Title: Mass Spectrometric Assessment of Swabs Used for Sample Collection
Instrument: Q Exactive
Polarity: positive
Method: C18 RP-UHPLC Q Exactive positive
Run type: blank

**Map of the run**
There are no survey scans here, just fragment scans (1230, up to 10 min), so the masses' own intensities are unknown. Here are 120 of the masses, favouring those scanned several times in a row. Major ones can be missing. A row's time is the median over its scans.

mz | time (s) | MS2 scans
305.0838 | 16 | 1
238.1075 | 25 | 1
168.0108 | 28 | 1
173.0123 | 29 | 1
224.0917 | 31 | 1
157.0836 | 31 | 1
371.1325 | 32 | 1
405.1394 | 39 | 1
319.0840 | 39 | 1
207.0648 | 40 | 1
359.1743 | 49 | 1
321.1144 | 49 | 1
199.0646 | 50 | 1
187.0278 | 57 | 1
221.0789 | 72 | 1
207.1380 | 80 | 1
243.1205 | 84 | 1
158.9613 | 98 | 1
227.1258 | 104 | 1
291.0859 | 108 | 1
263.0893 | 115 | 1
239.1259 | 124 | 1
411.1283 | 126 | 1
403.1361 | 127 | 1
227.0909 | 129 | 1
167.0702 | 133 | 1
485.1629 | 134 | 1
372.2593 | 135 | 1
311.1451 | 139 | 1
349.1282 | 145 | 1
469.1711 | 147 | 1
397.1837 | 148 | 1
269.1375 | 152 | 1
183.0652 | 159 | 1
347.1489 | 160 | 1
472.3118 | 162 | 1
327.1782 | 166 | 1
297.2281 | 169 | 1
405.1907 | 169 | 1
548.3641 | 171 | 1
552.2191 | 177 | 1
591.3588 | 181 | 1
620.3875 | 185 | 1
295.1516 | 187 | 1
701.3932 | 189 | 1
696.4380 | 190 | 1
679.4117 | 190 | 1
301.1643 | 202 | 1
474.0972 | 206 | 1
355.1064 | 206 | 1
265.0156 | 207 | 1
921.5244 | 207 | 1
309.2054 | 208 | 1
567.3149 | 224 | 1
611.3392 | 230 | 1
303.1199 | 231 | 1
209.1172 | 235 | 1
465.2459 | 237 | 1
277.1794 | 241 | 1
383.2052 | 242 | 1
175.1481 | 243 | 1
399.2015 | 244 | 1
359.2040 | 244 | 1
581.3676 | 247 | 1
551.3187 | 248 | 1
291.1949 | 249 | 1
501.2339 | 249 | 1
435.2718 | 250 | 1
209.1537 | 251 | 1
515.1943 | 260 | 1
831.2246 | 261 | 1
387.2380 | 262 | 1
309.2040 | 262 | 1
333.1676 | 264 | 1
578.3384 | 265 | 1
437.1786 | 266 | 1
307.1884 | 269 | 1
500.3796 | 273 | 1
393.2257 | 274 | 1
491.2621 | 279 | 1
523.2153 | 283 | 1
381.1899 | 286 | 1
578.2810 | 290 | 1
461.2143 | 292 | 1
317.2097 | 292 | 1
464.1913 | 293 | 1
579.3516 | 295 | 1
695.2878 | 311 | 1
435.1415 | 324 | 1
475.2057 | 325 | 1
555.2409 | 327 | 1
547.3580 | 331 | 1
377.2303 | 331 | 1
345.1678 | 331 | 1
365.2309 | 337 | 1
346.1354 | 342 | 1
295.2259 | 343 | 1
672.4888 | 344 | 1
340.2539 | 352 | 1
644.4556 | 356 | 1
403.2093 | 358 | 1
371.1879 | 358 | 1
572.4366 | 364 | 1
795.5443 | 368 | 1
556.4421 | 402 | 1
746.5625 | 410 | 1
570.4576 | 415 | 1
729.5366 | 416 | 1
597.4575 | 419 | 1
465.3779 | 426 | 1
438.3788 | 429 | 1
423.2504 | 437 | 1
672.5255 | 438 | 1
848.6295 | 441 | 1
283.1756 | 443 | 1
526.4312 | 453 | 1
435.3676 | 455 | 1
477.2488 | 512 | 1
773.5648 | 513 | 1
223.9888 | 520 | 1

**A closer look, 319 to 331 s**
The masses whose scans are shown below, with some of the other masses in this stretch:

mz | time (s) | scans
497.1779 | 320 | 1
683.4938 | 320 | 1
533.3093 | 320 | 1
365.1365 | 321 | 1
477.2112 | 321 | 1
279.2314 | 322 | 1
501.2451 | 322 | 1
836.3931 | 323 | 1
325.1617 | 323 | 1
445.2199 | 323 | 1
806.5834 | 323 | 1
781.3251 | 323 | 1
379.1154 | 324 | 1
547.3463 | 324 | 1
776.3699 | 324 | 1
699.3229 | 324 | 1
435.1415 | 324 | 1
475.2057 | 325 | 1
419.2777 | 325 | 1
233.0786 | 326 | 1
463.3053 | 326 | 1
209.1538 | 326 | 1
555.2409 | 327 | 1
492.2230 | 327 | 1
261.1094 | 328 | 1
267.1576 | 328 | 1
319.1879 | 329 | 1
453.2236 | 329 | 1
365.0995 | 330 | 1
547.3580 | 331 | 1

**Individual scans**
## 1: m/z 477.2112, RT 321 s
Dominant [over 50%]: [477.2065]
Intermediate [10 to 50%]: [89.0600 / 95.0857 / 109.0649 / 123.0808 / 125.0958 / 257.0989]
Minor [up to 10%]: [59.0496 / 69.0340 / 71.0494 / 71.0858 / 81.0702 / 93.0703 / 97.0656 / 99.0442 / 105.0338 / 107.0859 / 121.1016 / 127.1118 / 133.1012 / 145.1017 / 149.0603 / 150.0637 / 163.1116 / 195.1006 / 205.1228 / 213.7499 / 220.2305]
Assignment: Candidate ion formulas, none certain: C25H33O9+, score 0.83. Top candidate: [M+H]+ of C25H32O9. Assuming C25H33O9+: assigned product ions: 205.1228 C13H17O2+, 163.1116 C11H15O+, 149.0603 C9H9O2+, 145.1017 C11H13+, 133.1012 C10H13+, 127.1118 C8H15O+, 125.0958 C8H13O+, 123.0808 C8H11O+, 121.1016 C9H13+, 109.0649 C7H9O+, 107.0859 C8H11+, 105.0338 C7H5O+, 99.0442 C5H7O2+, 97.0656 C6H9O+, 95.0857 C7H11+, 93.0703 C7H9+, 89.0600 C4H9O2+, 81.0702 C6H9+, 71.0858 C5H11+, 71.0494 C4H7O+, 69.0340 C4H5O+, 59.0496 C3H7O+.

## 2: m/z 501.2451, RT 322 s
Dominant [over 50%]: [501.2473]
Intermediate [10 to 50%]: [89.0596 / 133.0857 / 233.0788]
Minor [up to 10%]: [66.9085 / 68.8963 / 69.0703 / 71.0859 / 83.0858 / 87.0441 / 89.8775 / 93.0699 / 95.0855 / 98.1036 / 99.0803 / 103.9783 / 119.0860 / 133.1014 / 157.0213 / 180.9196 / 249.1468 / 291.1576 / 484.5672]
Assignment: Tentative composition C26H38NaO8+. Confidence 0.73.
Peak assignments: 69.0703 C5H9+; 71.0859 C5H11+; 83.0858 C6H11+; 87.0441 C4H7O2+; 89.0596 C4H9O2+; 93.0699 C7H9+; 95.0855 C7H11+; 99.0803 C6H11O+; 119.0860 C9H11+; 133.0857 C6H13O3+; 133.1014 C10H13+; 233.0788 C11H14NaO4+; 249.1468 C13H22NaO3+; 291.1576 C15H24NaO4+; 501.2473 C26H38NaO8+ precursor

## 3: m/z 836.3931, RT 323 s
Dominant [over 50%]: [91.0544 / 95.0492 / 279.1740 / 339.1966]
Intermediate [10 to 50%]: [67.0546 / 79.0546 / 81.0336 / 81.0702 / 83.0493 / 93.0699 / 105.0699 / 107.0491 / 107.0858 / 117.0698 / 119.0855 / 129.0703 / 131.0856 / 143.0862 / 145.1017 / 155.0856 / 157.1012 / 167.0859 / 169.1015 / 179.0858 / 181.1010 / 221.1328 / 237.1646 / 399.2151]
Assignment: Low-mass fragments fit 169.1015 C13H13+, 157.1012 C12H13+, 155.0856 C12H11+, 145.1017 C11H13+, 143.0862 C11H11+, 131.0856 C10H11+, 129.0703 C10H9+, 119.0855 C9H11+, 117.0698 C9H9+, 107.0858 C8H11+, 107.0491 C7H7O+, 105.0699 C8H9+, 95.0492 C6H7O+, 93.0699 C7H9+, 91.0544 C7H7+, 83.0493 C5H7O+, 81.0702 C6H9+, 81.0336 C5H5O+, 79.0546 C6H7+, 67.0546 C5H7+. Possible markers: 91.0544 (benzyl or tropylium).

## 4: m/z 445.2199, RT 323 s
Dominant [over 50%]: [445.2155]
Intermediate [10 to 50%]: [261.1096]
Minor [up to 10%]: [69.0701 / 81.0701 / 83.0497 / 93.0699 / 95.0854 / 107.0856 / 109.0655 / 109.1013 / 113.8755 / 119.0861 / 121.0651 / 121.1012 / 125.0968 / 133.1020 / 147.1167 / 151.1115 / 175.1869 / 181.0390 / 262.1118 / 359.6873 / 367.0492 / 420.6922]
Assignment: Candidate ion formulas, none certain: C23H34NaO7+, score 0.10. Low-mass fragments fit 147.1167 C11H15+, 133.1020 C10H13+, 125.0968 C8H13O+, 121.1012 C9H13+, 121.0651 C8H9O+, 119.0861 C9H11+, 109.1013 C8H13+, 109.0655 C7H9O+, 107.0856 C8H11+, 95.0854 C7H11+, 93.0699 C7H9+, 83.0497 C5H7O+, 81.0701 C6H9+, 69.0701 C5H9+.

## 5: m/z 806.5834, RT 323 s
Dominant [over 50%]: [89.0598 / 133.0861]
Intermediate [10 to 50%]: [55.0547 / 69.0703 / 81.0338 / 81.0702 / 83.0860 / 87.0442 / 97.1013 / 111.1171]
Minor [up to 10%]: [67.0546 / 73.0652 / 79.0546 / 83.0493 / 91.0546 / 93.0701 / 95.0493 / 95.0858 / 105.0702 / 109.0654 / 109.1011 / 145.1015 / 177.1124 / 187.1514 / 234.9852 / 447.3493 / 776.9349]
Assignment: Low-mass fragments fit 133.0861 C6H13O3+, 111.1171 C8H15+, 109.1011 C8H13+, 97.1013 C7H13+, 95.0858 C7H11+, 95.0493 C6H7O+, 93.0701 C7H9+, 91.0546 C7H7+, 89.0598 C4H9O2+, 87.0442 C4H7O2+, 83.0860 C6H11+, 83.0493 C5H7O+, 81.0702 C6H9+, 81.0338 C5H5O+, 79.0546 C6H7+, 73.0652 C4H9O+, 69.0703 C5H9+, 67.0546 C5H7+, 55.0547 C4H7+. Possible markers: 133.0861 (polyethylene glycol unit), 89.0598 (polyethylene glycol unit).

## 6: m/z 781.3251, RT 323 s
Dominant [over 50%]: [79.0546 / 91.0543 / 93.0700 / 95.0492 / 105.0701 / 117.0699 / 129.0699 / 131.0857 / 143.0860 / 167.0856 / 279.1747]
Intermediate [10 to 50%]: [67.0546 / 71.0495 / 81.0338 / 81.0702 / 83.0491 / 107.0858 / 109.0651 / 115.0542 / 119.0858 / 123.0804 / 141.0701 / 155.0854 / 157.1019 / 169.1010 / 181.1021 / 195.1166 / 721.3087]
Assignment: Likely formula C36H54O17 ([M+Na]+, ion C36H54NaO17+). This ion alone may not settle the call. Confidence 0.79.
Peak assignments: 67.0546 C5H7+; 71.0495 C4H7O+; 79.0546 C6H7+; 81.0338 C5H5O+; 81.0702 C6H9+; 83.0491 C5H7O+; 91.0543 C7H7+; 93.0700 C7H9+; 95.0492 C6H7O+; 105.0701 C8H9+; 107.0858 C8H11+; 109.0651 C7H9O+; 115.0542 C9H7+; 117.0699 C9H9+; 119.0858 C9H11+; 123.0804 C8H11O+; 129.0699 C10H9+; 131.0857 C10H11+; 141.0701 C11H9+; 143.0860 C11H11+; 155.0854 C12H11+; 157.1019 C12H13+; 167.0856 C13H11+; 169.1010 C13H13+; 181.1021 C14H13+; 195.1166 C15H15+; 279.1747 C20H23O+; 721.3087 C36H49O15+

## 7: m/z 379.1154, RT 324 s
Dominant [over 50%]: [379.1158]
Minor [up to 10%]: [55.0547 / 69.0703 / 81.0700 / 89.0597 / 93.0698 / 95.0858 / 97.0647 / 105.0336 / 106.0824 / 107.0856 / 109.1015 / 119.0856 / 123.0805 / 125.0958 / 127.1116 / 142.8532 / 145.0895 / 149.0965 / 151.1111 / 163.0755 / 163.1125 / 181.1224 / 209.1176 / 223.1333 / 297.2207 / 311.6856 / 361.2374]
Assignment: Tentative composition C20H20NaO6+. This scan alone may not settle the call. Confidence 0.76.
Peak assignments: 55.0547 C4H7+; 69.0703 C5H9+; 81.0700 C6H9+; 89.0597 C4H9O2+; 93.0698 C7H9+; 95.0858 C7H11+; 97.0647 C6H9O+; 105.0336 C7H5O+; 107.0856 C8H11+; 109.1015 C8H13+; 119.0856 C9H11+; 123.0805 C8H11O+; 125.0958 C8H13O+; 127.1116 C8H15O+; 149.0965 C10H13O+; 151.1111 C10H15O+; 163.0755 C10H11O2+; 163.1125 C11H15O+; 209.1176 C12H17O3+; 379.1158 C20H20NaO6+ precursor

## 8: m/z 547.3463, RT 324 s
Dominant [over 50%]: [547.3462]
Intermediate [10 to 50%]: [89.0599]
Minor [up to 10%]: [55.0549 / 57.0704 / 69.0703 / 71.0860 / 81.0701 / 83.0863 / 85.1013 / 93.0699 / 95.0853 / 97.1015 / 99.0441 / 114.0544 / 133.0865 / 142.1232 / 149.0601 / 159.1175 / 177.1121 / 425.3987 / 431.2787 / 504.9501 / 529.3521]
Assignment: Tentative composition C28H51O10+. Confidence 0.64.
Ranked candidates for C28H50O10 [M+H]+: CCC(C=C(C)C1CC(OC)CC(O)C(C)(C)C2(O)OC(CC(OC)CC(=O)O1)CC(OC)C2OC)CO 0.32; CCC(C=C(C)C1CC(=O)C(O)C(OC)CC2CC(OC)C(O)C(O)(O2)C(C)(C)C(O)CC(OC)C1)CO 0.09; CCC(C=C(C)C1CC(OC)CC(O)C(C)(C)C2(O)CC(CC(OC)C(O)C(=O)O1)CC(OC)C2O)CO 0.08; CCC(C=C(C)C1CC(CO)CC(C)C(C)(C)C2(O)OC(CC(OC)C(O)C(=O)O1)CC(OC)C2O)CO 0.07; not listed 0.44
Peak assignments: 55.0549 C4H7+; 57.0704 C4H9+; 69.0703 C5H9+; 71.0860 C5H11+; 81.0701 C6H9+; 83.0863 C6H11+; 85.1013 C6H13+; 89.0599 C4H9O2+; 93.0699 C7H9+; 95.0853 C7H11+; 97.1015 C7H13+; 99.0441 C5H7O2+; 133.0865 C6H13O3+; 149.0601 C9H9O2+; 159.1175 C12H15+; 177.1121 C8H17O4+; 431.2787 C26H39O5+; 547.3462 C28H51O10+ precursor

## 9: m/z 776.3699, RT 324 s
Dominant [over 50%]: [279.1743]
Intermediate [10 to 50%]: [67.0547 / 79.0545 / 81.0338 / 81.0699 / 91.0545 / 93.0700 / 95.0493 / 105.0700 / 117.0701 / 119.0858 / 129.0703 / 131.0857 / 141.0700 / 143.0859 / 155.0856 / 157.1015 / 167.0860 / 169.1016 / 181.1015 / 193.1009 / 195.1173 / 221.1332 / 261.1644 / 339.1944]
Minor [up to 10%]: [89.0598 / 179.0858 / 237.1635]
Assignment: Appears at about the same time as scan 6, and together they fit one molecule, C36H54O17, as [M+Na]+ there and [M+NH4]+ here. The ion is then C36H58NO17+.
Peak assignments: 67.0547 C5H7+; 79.0545 C6H7+; 81.0338 C5H5O+; 81.0699 C6H9+; 89.0598 C4H9O2+; 91.0545 C7H7+; 93.0700 C7H9+; 95.0493 C6H7O+; 105.0700 C8H9+; 117.0701 C9H9+; 119.0858 C9H11+; 129.0703 C10H9+; 131.0857 C10H11+; 141.0700 C11H9+; 143.0859 C11H11+; 155.0856 C12H11+; 157.1015 C12H13+; 167.0860 C13H11+; 169.1016 C13H13+; 179.0858 C14H11+; 181.1015 C14H13+; 193.1009 C15H13+; 195.1173 C15H15+; 221.1332 C17H17+; 237.1635 C18H21+; 261.1644 C20H21+; 279.1743 C20H23O+; 339.1944 C22H27O3+

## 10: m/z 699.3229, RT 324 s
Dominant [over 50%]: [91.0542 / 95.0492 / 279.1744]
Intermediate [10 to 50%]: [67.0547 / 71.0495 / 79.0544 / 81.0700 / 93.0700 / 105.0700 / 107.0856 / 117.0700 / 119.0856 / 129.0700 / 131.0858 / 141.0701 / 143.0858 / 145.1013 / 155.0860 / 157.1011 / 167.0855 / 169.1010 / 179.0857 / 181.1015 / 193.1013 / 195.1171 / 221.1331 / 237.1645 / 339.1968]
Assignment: Tentative composition C34H51O15+. Confidence 0.78.
Peak assignments: 67.0547 C5H7+; 71.0495 C4H7O+; 79.0544 C6H7+; 81.0700 C6H9+; 91.0542 C7H7+; 93.0700 C7H9+; 95.0492 C6H7O+; 105.0700 C8H9+; 107.0856 C8H11+; 117.0700 C9H9+; 119.0856 C9H11+; 129.0700 C10H9+; 131.0858 C10H11+; 141.0701 C11H9+; 143.0858 C11H11+; 145.1013 C11H13+; 155.0860 C12H11+; 157.1011 C12H13+; 167.0855 C13H11+; 169.1010 C13H13+; 179.0857 C14H11+; 181.1015 C14H13+; 193.1013 C15H13+; 195.1171 C15H15+; 221.1331 C17H17+; 237.1645 C18H21+; 279.1744 C20H23O+; 339.1968 C22H27O3+

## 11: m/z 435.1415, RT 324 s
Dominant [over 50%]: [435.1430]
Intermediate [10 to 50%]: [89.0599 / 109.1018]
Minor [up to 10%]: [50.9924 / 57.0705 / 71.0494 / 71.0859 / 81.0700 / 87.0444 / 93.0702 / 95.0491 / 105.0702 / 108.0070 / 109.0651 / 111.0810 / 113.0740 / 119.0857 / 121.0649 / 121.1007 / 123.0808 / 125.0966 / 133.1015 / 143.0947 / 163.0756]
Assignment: Tentative composition C23H24NaO7+. Confidence 0.73.
Peak assignments: 57.0705 C4H9+; 71.0494 C4H7O+; 71.0859 C5H11+; 81.0700 C6H9+; 87.0444 C4H7O2+; 89.0599 C4H9O2+; 93.0702 C7H9+; 95.0491 C6H7O+; 105.0702 C8H9+; 109.0651 C7H9O+; 109.1018 C8H13+; 111.0810 C7H11O+; 119.0857 C9H11+; 121.0649 C8H9O+; 121.1007 C9H13+; 123.0808 C8H11O+; 125.0966 C8H13O+; 133.1015 C10H13+; 163.0756 C10H11O2+; 435.1430 C23H24NaO7+ precursor

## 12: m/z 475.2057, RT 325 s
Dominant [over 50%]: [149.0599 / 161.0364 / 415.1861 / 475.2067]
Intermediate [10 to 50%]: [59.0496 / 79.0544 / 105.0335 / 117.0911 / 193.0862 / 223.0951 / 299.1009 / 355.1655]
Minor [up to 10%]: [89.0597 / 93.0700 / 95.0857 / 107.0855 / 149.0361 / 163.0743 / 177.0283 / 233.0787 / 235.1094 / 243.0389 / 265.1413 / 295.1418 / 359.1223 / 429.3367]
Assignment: Losses from the precursor: C2H4O2 to 415.1861. Low-mass fragments fit 117.0911 C6H13O2+, 107.0855 C8H11+, 89.0597 C4H9O2+, 79.0544 C6H7+, 59.0496 C3H7O+.

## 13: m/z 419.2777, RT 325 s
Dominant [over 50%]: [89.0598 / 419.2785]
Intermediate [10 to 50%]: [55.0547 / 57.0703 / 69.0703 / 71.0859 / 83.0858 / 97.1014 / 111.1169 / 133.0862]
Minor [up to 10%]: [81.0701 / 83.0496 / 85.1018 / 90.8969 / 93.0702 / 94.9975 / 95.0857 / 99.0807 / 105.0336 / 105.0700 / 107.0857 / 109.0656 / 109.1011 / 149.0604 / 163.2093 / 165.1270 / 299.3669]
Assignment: Candidate ion formulas, none certain: C25H39O5+, score 0.66. Assuming C25H39O5+: peaks explained: 165.1270 C11H17O+, 149.0604 C9H9O2+, 111.1169 C8H15+, 109.1011 C8H13+, 109.0656 C7H9O+, 107.0857 C8H11+, 105.0700 C8H9+, 105.0336 C7H5O+, 99.0807 C6H11O+, 97.1014 C7H13+, 95.0857 C7H11+, 93.0702 C7H9+, 85.1018 C6H13+, 83.0858 C6H11+, 83.0496 C5H7O+, 81.0701 C6H9+, 71.0859 C5H11+, 69.0703 C5H9+, 57.0703 C4H9+, 55.0547 C4H7+.

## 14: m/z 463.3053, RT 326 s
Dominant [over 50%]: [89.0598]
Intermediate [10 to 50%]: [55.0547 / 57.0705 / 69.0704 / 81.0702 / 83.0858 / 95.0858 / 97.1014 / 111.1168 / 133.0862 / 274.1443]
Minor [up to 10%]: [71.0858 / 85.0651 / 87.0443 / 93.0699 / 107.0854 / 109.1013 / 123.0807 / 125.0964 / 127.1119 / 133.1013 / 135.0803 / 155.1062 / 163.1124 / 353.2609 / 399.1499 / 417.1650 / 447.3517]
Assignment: Tentative composition C27H43O6+. Confidence 0.63.
Peak assignments: 55.0547 C4H7+; 57.0705 C4H9+; 69.0704 C5H9+; 71.0858 C5H11+; 81.0702 C6H9+; 83.0858 C6H11+; 85.0651 C5H9O+; 87.0443 C4H7O2+; 93.0699 C7H9+; 95.0858 C7H11+; 97.1014 C7H13+; 107.0854 C8H11+; 109.1013 C8H13+; 111.1168 C8H15+; 123.0807 C8H11O+; 125.0964 C8H13O+; 127.1119 C8H15O+; 133.1013 C10H13+; 135.0803 C9H11O+; 155.1062 C9H15O2+; 163.1124 C11H15O+

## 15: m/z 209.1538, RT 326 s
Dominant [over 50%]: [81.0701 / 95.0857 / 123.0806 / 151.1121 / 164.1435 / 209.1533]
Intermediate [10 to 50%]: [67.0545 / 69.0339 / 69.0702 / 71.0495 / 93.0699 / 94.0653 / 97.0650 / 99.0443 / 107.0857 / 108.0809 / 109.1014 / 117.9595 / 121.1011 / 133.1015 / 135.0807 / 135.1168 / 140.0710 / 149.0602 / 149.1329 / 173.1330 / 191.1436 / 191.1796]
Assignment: Ion formula C13H21O2+; adduct and structure open. Confidence 1.00.
Peak assignments: 67.0545 C5H7+; 69.0339 C4H5O+; 69.0702 C5H9+; 71.0495 C4H7O+; 81.0701 C6H9+; 93.0699 C7H9+; 95.0857 C7H11+; 97.0650 C6H9O+; 99.0443 C5H7O2+; 107.0857 C8H11+; 109.1014 C8H13+; 121.1011 C9H13+ (C4H8O2 lost); 123.0806 C8H11O+ (C5H10O lost); 133.1015 C10H13+ (C3H8O2 lost); 135.0807 C9H11O+ (C4H10O lost); 135.1168 C10H15+ (C3H6O2 lost); 149.1329 C11H17+ (C2H4O2 lost); 151.1121 C10H15O+ (C3H6O lost); 173.1330 C13H17+ (2 H2O lost); 191.1436 C13H19O+ (H2O lost); 209.1533 C13H21O2+ precursor

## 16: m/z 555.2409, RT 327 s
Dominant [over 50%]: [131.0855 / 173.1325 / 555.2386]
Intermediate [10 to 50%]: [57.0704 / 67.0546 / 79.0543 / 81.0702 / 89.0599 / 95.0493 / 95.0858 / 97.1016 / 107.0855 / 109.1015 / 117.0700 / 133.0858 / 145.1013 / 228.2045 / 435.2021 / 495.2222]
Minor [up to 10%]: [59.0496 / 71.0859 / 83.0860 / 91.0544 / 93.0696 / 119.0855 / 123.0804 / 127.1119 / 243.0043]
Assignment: Candidate ion formulas, none certain: C27H39O12+, score 0.21. Losses from the precursor: C2H4O2 to 495.2222. Low-mass fragments fit 173.1325 C13H17+, 145.1013 C11H13+, 133.0858 C6H13O3+, 131.0855 C10H11+, 127.1119 C8H15O+, 123.0804 C8H11O+, 119.0855 C9H11+, 117.0700 C9H9+, 109.1015 C8H13+, 107.0855 C8H11+, 97.1016 C7H13+, 95.0858 C7H11+, 95.0493 C6H7O+, 93.0696 C7H9+, 91.0544 C7H7+, 89.0599 C4H9O2+, 83.0860 C6H11+, 81.0702 C6H9+, 79.0543 C6H7+, 71.0859 C5H11+, 67.0546 C5H7+, 59.0496 C3H7O+, 57.0704 C4H9+. Possible markers: 89.0599 (polyethylene glycol unit).

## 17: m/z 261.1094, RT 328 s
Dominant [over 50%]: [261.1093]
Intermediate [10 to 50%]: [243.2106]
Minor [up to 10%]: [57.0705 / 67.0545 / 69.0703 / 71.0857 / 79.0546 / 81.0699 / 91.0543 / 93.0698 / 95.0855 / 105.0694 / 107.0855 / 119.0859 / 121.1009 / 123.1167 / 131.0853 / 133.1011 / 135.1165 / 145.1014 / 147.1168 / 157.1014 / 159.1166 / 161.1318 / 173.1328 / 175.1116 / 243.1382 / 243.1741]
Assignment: Likely formula C13H18O4 ([M+Na]+, ion C13H18NaO4+). Confidence 0.74.
Peak assignments: 57.0705 C4H9+; 67.0545 C5H7+; 69.0703 C5H9+; 71.0857 C5H11+; 79.0546 C6H7+; 81.0699 C6H9+; 91.0543 C7H7+; 93.0698 C7H9+; 95.0855 C7H11+; 105.0694 C8H9+; 107.0855 C8H11+; 119.0859 C9H11+; 121.1009 C9H13+; 123.1167 C9H15+; 131.0853 C10H11+; 133.1011 C10H13+; 135.1165 C10H15+; 145.1014 C11H13+; 147.1168 C11H15+; 157.1014 C12H13+; 159.1166 C12H15+; 175.1116 C12H15O+ (CH3NaO3 lost); 261.1093 C13H18NaO4+ precursor

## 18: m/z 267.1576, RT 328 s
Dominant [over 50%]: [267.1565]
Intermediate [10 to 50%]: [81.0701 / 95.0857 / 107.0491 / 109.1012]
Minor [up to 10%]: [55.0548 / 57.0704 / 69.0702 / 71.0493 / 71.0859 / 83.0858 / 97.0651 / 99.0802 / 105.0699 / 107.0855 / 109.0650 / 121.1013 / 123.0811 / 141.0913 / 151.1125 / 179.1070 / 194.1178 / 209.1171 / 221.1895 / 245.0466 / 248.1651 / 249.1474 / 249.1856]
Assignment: Losses from the precursor: H2O to 249.1474. Low-mass fragments fit 141.0913 C8H13O2+, 121.1013 C9H13+, 109.1012 C8H13+, 109.0650 C7H9O+, 107.0855 C8H11+, 107.0491 C7H7O+, 105.0699 C8H9+, 97.0651 C6H9O+, 95.0857 C7H11+, 83.0858 C6H11+, 81.0701 C6H9+, 71.0859 C5H11+, 71.0493 C4H7O+, 69.0702 C5H9+, 57.0704 C4H9+, 55.0548 C4H7+.

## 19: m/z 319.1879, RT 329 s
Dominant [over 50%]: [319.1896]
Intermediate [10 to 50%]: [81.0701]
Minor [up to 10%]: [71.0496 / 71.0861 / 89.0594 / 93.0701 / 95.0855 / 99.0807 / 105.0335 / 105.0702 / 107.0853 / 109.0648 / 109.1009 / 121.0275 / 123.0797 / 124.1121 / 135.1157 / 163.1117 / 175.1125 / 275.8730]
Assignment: Tentative composition C17H28NaO4+. This ion alone may not settle the call. Confidence 0.89.
Peak assignments: 71.0496 C4H7O+; 71.0861 C5H11+; 81.0701 C6H9+; 93.0701 C7H9+; 95.0855 C7H11+; 99.0807 C6H11O+; 105.0335 C7H5O+; 105.0702 C8H9+; 107.0853 C8H11+; 109.0648 C7H9O+; 109.1009 C8H13+; 123.0797 C8H11O+; 163.1117 C11H15O+; 175.1125 C12H15O+; 319.1896 C17H28NaO4+ precursor

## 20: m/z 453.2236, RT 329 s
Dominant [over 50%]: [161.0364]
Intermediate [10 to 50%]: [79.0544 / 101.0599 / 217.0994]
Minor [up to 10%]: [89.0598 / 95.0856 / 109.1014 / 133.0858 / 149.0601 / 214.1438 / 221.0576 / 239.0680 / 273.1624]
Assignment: Low-mass fragments fit 109.1014 C8H13+, 101.0599 C5H9O2+, 89.0598 C4H9O2+, 79.0544 C6H7+.

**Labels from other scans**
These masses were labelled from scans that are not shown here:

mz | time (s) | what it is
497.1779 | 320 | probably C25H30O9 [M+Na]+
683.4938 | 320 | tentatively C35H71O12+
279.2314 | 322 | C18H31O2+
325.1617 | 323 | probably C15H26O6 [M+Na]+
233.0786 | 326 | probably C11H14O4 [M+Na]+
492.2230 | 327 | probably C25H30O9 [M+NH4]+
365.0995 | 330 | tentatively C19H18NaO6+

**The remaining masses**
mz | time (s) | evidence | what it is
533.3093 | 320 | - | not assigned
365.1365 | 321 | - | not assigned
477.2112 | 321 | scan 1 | not assigned
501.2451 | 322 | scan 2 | tentatively C26H38NaO8+
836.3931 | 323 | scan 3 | not assigned
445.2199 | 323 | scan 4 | not assigned
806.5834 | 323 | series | likely a PEG-type polymer or detergent, in a series 44.026 Da apart in neutral mass
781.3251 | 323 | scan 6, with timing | probably [M+Na]+ of the molecule that gives 776.3699 (C36H54O17)
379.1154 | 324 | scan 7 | tentatively C20H20NaO6+
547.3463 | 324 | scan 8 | tentatively C28H51O10+
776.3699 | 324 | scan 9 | probably C36H54O17 [M+NH4]+
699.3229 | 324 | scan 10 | tentatively C34H51O15+
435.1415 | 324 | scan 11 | tentatively C23H24NaO7+
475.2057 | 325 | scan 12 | not assigned
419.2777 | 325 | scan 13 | not assigned
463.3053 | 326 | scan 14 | tentatively C27H43O6+
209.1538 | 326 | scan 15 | C13H21O2+
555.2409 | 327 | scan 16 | not assigned
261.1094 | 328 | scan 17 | probably C13H18O4 [M+Na]+
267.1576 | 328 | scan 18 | not assigned
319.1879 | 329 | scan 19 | tentatively C17H28NaO4+
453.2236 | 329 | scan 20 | not assigned
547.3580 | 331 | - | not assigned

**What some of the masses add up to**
- At 324 s, 2 masses probably come from one molecule, C36H54O17: 776.3699 [M+NH4]+ and 781.3251 [M+Na]+.